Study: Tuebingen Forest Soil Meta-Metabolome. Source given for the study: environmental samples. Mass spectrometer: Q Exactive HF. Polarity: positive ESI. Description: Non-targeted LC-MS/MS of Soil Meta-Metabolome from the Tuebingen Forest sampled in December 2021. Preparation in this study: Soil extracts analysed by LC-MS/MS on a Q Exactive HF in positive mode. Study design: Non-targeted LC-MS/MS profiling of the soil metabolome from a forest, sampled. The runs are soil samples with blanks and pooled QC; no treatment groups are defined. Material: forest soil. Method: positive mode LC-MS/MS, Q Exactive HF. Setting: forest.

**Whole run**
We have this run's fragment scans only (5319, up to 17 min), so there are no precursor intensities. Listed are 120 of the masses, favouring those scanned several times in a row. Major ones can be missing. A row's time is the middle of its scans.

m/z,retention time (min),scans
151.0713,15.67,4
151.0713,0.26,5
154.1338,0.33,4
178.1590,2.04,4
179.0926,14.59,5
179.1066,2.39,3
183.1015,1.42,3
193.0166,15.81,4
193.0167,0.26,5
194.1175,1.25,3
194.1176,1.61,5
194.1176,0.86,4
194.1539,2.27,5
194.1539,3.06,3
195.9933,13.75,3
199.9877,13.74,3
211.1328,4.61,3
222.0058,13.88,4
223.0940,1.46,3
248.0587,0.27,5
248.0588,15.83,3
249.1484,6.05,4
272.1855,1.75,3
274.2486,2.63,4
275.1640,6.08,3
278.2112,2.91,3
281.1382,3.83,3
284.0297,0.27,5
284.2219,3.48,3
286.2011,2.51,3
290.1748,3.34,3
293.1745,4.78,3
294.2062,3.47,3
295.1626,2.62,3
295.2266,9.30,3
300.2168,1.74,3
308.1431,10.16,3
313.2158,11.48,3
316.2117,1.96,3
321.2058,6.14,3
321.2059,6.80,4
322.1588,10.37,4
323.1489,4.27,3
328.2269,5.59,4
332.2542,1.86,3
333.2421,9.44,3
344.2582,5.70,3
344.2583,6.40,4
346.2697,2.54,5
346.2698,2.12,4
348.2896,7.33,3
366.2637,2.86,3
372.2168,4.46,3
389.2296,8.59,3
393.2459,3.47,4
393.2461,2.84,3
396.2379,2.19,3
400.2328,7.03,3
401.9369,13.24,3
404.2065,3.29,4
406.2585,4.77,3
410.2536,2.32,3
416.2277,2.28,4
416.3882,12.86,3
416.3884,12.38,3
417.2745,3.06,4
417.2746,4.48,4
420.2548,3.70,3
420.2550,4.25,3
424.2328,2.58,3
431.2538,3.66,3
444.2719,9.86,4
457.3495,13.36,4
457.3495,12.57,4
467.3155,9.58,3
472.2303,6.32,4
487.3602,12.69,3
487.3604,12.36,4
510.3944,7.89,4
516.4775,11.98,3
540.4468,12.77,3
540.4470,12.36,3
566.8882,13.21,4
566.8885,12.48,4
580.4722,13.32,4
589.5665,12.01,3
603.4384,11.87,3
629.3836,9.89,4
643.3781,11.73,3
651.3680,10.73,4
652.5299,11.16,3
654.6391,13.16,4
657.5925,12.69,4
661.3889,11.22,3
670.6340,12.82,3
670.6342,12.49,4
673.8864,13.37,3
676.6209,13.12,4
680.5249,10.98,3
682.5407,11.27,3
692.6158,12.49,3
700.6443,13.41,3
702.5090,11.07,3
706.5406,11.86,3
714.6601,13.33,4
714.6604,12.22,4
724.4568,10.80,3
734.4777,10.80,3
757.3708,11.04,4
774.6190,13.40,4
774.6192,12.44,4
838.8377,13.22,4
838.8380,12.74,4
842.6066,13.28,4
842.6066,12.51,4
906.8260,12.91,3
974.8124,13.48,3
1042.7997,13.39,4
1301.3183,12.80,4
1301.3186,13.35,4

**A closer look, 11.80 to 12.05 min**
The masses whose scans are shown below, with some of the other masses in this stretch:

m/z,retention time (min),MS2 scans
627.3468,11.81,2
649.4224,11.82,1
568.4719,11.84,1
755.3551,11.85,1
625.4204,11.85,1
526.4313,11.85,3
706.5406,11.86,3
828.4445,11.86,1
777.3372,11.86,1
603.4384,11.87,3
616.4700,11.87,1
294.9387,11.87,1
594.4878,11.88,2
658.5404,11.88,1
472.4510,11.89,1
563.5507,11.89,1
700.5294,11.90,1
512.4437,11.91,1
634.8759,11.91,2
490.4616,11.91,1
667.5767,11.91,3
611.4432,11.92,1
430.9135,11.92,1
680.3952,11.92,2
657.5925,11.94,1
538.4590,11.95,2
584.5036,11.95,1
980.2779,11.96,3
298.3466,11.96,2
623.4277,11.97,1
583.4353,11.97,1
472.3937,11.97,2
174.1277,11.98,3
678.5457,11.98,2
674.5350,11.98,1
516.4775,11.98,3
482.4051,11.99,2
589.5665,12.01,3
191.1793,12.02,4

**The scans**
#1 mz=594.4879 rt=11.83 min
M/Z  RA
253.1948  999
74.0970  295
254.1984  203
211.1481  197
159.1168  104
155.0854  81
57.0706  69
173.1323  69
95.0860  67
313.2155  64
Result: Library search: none. No formula scored well. By mass alone: 155.0854 C12H11+, 95.0860 C7H11+, 74.0970 C4H12N+.

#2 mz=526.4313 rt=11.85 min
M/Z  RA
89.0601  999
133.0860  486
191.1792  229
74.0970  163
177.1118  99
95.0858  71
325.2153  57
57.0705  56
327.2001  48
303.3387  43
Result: Ion formula probably C27H60NO8+.
Chance of each structure for C27H56O8 [M+NH4]+: 24% CCCCCCCCCCCCCOCCOCCOCCOCCOCCOCCOCCO; 3% CC(C)CCCCCCCCCCOCCOCCOCCOCCOCCOCCOCCO; 3% CCCCCCCCCCCC(C)OCCOCCOCCOCCOCCOCCOCCO (in silico); 70% not listed
Annotated peaks: 57.0705: C4H9+; 95.0858: C7H11+; 191.1792: C14H23+

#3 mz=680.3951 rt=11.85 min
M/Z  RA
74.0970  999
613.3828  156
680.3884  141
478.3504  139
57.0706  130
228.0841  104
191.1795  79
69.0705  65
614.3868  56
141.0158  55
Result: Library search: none. No formula scored well. By mass alone: 74.0970 C4H12N+.

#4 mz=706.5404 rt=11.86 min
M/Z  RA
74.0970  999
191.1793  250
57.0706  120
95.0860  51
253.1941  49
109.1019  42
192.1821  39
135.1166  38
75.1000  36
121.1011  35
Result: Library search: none. Ranked ion formulas (unconfirmed): C45H72NO5+, score 0.62. Assuming C45H72NO5+: fragments: 191.1793 C14H23+, 109.1019 C8H13+, 95.0860 C7H11+, 57.0706 C4H9+.

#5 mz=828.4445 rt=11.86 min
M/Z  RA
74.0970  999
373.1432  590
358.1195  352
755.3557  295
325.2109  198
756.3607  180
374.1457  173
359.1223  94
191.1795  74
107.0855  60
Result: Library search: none. No formula scored well. By mass alone: 107.0855 C8H11+, 74.0970 C4H12N+.

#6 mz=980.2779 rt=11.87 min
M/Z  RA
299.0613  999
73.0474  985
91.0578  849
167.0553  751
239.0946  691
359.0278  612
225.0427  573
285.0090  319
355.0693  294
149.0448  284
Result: Likely siloxane background ion.

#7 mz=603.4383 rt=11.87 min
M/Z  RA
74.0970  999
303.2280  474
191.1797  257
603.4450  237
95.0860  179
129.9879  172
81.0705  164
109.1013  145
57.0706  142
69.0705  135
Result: Ion formula probably C38H60NaO4+. Another ion of the same compound would help confirm this.

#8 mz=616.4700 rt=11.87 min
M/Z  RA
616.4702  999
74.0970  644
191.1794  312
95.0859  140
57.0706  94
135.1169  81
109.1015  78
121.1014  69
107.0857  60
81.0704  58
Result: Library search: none. Ranked ion formulas (unconfirmed): C34H67NO6P+, score 0.75. If right, neutral C34H66NO6P, [M+H]+. Assuming C34H67NO6P+: assigned ions: 191.1794 C14H23+, 109.1015 C8H13+, 107.0857 C8H11+, 95.0859 C7H11+, 81.0704 C6H9+, 74.0970 C4H12N+, 57.0706 C4H9+.

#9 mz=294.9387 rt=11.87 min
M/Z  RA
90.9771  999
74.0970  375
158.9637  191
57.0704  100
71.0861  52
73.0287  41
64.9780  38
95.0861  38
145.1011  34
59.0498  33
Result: Likely salt cluster ion.

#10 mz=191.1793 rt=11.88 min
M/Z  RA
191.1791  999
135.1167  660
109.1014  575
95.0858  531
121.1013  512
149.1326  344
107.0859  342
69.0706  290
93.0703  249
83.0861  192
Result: Composition C14H23+; not identified further. May be an in-source fragment.
Annotated peaks: 69.0706: C5H9+ loss of C9H14; 83.0861: C6H11+ loss of C8H12; 93.0703: C7H9+ loss of C7H14; 95.0858: C7H11+ loss of C7H12; 107.0859: C8H11+ loss of C6H12; 109.1014: C8H13+ loss of C6H10; 149.1326: C11H17+ loss of C3H6; 191.1791: precursor

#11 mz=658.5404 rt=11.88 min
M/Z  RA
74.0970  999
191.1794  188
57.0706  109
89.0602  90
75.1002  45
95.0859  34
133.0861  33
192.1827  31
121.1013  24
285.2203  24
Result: Composition C41H72NO5+; not identified further.
Annotated peaks: 57.0706: C4H9+; 191.1794: C14H23+

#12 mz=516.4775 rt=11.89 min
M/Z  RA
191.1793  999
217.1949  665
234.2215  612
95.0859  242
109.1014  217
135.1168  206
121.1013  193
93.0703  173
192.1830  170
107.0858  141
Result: Ion formula probably C34H62NO2+.
Annotated peaks: 93.0703: C7H9+; 95.0859: C7H11+; 107.0858: C8H11+; 109.1014: C8H13+; 191.1793: C14H23+; 217.1949: C16H25+; 234.2215: C16H28N+

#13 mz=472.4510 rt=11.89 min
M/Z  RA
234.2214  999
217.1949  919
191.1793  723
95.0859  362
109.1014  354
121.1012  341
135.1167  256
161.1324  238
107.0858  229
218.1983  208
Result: Ion formula probably C32H58NO+.
Chance of each structure for C32H57NO [M+H]+: 10% CNC1CCC2(C)C(CCC3(C)C2CCC2C4C(C(C)C)CCC4(COC)CCC23C)C1(C)C; 6% CCN(CC)CC1=C2CC(O)CCC2(C)C2CCC3(C)C(C(C)CCCC(C)C)CCC3C2C1; 84% not listed
Annotated peaks: 95.0859: C7H11+; 107.0858: C8H11+; 109.1014: C8H13+; 161.1324: C12H17+; 191.1793: C14H23+; 217.1949: C16H25+; 234.2214: C16H28N+

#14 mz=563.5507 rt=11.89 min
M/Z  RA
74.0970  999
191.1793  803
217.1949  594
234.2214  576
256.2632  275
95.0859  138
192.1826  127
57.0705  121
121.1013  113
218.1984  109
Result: Ion formula probably C36H71N2O2+. This spectrum alone may not be enough to confirm it.
Annotated peaks: 57.0705: C4H9+; 74.0970: C4H12N+; 95.0859: C7H11+; 191.1793: C14H23+; 217.1949: C16H25+; 234.2214: C16H28N+; 256.2632: C16H34NO+

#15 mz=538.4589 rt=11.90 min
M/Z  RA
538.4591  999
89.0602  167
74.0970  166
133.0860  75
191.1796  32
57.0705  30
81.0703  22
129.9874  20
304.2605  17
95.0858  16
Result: Ion formula probably C34H61NNaO2+. Another ion of the same compound would help confirm this.
Annotated peaks: 57.0705: C4H9+; 74.0970: C4H12N+; 81.0703: C6H9+; 95.0858: C7H11+; 191.1796: C14H23+; 538.4591: precursor

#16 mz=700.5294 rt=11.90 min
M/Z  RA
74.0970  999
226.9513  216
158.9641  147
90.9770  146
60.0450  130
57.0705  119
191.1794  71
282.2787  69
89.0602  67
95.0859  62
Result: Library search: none. Ranked ion formulas (unconfirmed): C46H70NO4+, score 0.29. By mass alone: 95.0859 C7H11+, 89.0602 C4H9O2+, 74.0970 C4H12N+.

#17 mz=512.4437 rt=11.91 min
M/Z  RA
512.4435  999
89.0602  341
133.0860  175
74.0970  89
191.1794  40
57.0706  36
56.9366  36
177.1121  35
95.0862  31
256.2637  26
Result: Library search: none. No formula scored well. By mass alone: 89.0602 C4H9O2+, 74.0970 C4H12N+.

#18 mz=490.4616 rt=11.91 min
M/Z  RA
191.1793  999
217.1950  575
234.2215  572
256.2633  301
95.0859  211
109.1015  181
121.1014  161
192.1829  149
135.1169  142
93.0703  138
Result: Ion formula probably C32H60NO2+. Another ion of the same compound would help confirm this.
Annotated peaks: 93.0703: C7H9+; 95.0859: C7H11+; 109.1015: C8H13+; 191.1793: C14H23+; 217.1950: C16H25+; 234.2215: C16H28N+; 256.2633: C16H34NO+

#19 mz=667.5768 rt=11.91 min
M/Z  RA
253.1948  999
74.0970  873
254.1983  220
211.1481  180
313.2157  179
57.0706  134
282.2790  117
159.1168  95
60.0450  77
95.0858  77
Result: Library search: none. No formula scored well. By mass alone: 95.0858 C7H11+, 74.0970 C4H12N+.

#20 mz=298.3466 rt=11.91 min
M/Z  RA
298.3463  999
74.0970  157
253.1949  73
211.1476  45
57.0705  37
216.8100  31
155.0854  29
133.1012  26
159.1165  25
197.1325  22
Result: Composition C20H44N+; not identified further.

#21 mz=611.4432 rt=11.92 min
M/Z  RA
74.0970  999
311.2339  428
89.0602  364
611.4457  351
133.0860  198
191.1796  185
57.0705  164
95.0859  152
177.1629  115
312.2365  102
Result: Ion formula probably C40H60NaO3+. Another ion of the same compound would help confirm this.

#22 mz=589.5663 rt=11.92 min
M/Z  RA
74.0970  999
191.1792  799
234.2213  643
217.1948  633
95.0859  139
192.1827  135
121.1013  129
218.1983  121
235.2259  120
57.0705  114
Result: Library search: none. Ranked ion formulas (unconfirmed): C38H73N2O2+, score 0.71. If right, neutral C38H72N2O2, [M+H]+. Assuming C38H73N2O2+: peaks explained: 234.2213 C16H28N+, 217.1948 C16H25+, 191.1792 C14H23+, 95.0859 C7H11+, 74.0970 C4H12N+, 57.0705 C4H9+.

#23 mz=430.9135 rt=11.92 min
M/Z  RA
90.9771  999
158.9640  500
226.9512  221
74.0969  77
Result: Likely salt cluster ion.

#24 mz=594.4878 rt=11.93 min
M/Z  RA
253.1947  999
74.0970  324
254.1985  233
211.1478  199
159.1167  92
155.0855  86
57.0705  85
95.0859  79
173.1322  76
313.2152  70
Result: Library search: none. No formula scored well. By mass alone: 155.0855 C12H11+, 95.0859 C7H11+, 74.0970 C4H12N+.

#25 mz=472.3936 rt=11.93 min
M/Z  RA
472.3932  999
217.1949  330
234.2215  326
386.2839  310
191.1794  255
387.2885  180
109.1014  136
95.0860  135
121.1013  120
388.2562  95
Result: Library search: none. Ranked ion formulas (unconfirmed): C34H50N+, score 0.75. Assuming C34H50N+: peaks explained: 386.2839 C28H36N+, 234.2215 C16H28N+, 217.1949 C16H25+, 191.1794 C14H23+, 109.1014 C8H13+, 95.0860 C7H11+.

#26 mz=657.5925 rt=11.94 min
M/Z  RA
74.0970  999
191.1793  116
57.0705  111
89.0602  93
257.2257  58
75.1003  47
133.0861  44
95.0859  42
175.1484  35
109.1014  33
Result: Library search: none. Ranked ion formulas (unconfirmed): C42H77N2O3+, score 0.49. By mass alone: 89.0602 C4H9O2+, 74.0970 C4H12N+.

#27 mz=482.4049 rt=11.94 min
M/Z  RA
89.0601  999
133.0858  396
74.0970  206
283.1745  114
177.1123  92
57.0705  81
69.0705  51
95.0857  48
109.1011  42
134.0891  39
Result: Composition C25H56NO7+; not identified further.
Annotated peaks: 57.0705: C4H9+; 69.0705: C5H9+; 95.0857: C7H11+; 109.1011: C8H13+

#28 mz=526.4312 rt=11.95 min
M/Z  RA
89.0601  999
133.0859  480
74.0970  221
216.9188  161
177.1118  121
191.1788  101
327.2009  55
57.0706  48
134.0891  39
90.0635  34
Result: Ion formula probably C27H60NO8+.
Annotated peaks: 57.0706: C4H9+; 191.1788: C14H23+; 327.2009: C14H31O8+ loss of C13H29N

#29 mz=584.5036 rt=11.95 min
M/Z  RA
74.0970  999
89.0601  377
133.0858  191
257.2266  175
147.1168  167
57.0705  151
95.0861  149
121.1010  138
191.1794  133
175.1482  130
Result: Ion formula probably C38H66NO3+. Another ion of the same compound would help confirm this.
Annotated peaks: 57.0705: C4H9+; 74.0970: C4H12N+; 95.0861: C7H11+; 175.1482: C13H19+; 191.1794: C14H23+; 257.2266: C19H29+

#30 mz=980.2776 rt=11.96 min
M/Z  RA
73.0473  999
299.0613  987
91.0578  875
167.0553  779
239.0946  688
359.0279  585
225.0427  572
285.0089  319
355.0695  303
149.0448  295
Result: Likely siloxane background ion.

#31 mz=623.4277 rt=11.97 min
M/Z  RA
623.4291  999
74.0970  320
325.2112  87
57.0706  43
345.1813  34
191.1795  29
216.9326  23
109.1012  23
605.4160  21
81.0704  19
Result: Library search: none. No formula scored well. By mass alone: 109.1012 C8H13+, 81.0704 C6H9+, 74.0970 C4H12N+.

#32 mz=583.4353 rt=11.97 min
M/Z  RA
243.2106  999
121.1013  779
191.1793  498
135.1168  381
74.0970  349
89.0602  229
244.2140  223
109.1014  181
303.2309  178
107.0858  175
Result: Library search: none. No formula scored well. By mass alone: 109.1014 C8H13+, 107.0858 C8H11+, 89.0602 C4H9O2+.

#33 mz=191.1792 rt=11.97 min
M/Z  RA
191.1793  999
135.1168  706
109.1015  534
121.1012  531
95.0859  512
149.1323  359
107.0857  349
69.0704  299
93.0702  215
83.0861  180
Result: Composition C14H23+; not identified further.
Annotated peaks: 69.0704: C5H9+ loss of C9H14; 83.0861: C6H11+ loss of C8H12; 93.0702: C7H9+ loss of C7H14; 95.0859: C7H11+ loss of C7H12; 107.0857: C8H11+ loss of C6H12; 109.1015: C8H13+ loss of C6H10; 149.1323: C11H17+ loss of C3H6; 191.1793: precursor

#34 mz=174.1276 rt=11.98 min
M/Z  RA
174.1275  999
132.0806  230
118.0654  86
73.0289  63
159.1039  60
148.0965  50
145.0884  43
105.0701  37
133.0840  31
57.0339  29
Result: [M+H]+ of C12H15N, probably 2,2,4-Trimethyl-1,2-dihydroquinoline, CC1=CC(C)(C)Nc2ccccc21.
Chance of each structure for C12H15N [M+H]+: 72% 2,2,4-Trimethyl-1,2-dihydroquinoline, CC1=CC(C)(C)Nc2ccccc21; 28% not listed
Annotated peaks: 105.0701: C8H9+ loss of C4H7N; 118.0654: C8H8N+ loss of C4H8; 132.0806: C9H10N+ loss of C3H6; 159.1039: C11H13N+•; 174.1275: precursor

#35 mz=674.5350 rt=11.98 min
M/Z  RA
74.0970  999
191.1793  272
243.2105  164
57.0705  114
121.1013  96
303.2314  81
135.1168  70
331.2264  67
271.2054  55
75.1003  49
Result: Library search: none. No formula scored well. By mass alone: 74.0970 C4H12N+.

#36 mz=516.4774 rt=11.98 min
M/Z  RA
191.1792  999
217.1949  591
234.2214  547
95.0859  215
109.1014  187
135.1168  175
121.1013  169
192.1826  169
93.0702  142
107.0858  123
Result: Ion formula probably C34H62NO2+.
Annotated peaks: 93.0702: C7H9+; 95.0859: C7H11+; 107.0858: C8H11+; 109.1014: C8H13+; 191.1792: C14H23+; 217.1949: C16H25+; 234.2214: C16H28N+

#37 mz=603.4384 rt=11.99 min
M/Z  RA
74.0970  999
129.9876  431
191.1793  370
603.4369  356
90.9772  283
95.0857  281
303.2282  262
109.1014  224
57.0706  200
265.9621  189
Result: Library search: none. No formula scored well. By mass alone: 109.1014 C8H13+, 95.0857 C7H11+, 74.0970 C4H12N+.

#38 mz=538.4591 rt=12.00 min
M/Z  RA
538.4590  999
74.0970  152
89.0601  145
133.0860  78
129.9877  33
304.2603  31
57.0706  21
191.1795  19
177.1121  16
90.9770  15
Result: Ion formula probably C34H61NNaO2+. Another ion of the same compound would help confirm this.
Annotated peaks: 57.0706: C4H9+; 74.0970: C4H12N+; 191.1795: C14H23+; 538.4590: precursor

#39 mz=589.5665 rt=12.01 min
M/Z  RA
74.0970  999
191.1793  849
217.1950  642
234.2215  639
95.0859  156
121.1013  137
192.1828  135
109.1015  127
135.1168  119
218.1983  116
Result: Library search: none. Ranked ion formulas (unconfirmed): C38H73N2O2+, score 0.69. If right, neutral C38H72N2O2, [M+H]+. Assuming C38H73N2O2+: assigned ions: 234.2215 C16H28N+, 217.1950 C16H25+, 191.1793 C14H23+, 109.1015 C8H13+, 95.0859 C7H11+, 74.0970 C4H12N+.

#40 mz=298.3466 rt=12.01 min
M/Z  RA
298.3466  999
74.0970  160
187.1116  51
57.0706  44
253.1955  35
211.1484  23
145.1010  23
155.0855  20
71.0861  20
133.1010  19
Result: Composition C20H44N+; not identified further.
Annotated peaks: 57.0706: C4H9+; 71.0861: C5H11+; 74.0970: C4H12N+; 298.3466: precursor

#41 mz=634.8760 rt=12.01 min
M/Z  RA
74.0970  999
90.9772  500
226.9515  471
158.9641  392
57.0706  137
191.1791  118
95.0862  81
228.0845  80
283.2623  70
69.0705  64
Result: Likely salt cluster ion. This scan alone may not settle the call.

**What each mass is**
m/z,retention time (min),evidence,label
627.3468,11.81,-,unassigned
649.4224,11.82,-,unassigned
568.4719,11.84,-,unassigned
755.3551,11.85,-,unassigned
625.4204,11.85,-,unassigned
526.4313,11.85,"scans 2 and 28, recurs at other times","tentatively C27H60NO8+ (perhaps background, or a peak's tail)"
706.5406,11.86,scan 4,unassigned
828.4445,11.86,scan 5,unassigned
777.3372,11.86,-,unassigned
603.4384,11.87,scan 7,tentatively C38H60NaO4+
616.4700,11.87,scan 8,unassigned
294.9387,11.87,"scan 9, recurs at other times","probably a salt cluster ion (perhaps background, or a peak's tail)"
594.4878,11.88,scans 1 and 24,unassigned
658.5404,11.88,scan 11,C41H72NO5+
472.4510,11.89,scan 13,tentatively C32H58NO+
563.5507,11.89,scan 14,tentatively C36H71N2O2+
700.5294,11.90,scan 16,unassigned
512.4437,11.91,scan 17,unassigned
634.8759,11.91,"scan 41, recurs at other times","probably a salt cluster ion (perhaps background, or a peak's tail)"
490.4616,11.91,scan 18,tentatively C32H60NO2+
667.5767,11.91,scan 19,unassigned
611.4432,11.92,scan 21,tentatively C40H60NaO3+
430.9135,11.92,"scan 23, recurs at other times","probably a salt cluster ion (perhaps background, or a peak's tail)"
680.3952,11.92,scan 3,unassigned
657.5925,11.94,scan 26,unassigned
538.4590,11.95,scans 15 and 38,tentatively C34H61NNaO2+
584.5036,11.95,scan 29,tentatively C38H66NO3+
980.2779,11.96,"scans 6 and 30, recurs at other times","probably a siloxane background ion (perhaps background, or a peak's tail)"
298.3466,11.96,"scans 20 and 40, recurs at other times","probably C20H44N+ (perhaps background, or a peak's tail)"
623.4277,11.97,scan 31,unassigned
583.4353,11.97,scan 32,unassigned
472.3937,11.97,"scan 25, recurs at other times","unassigned (perhaps background, or a peak's tail)"
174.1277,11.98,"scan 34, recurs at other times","likely 2,2,4-Trimethyl-1,2-dihydroquinoline, C12H15N [M+H]+, usually a lab contaminant (perhaps background, or a peak's tail)"
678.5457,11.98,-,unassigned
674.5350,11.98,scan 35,unassigned
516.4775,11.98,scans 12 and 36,tentatively C34H62NO2+
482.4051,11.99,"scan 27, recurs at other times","C25H56NO7+ (perhaps background, or a peak's tail)"
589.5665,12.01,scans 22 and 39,unassigned
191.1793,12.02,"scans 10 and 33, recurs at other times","C14H23+ (perhaps background, or a peak's tail)"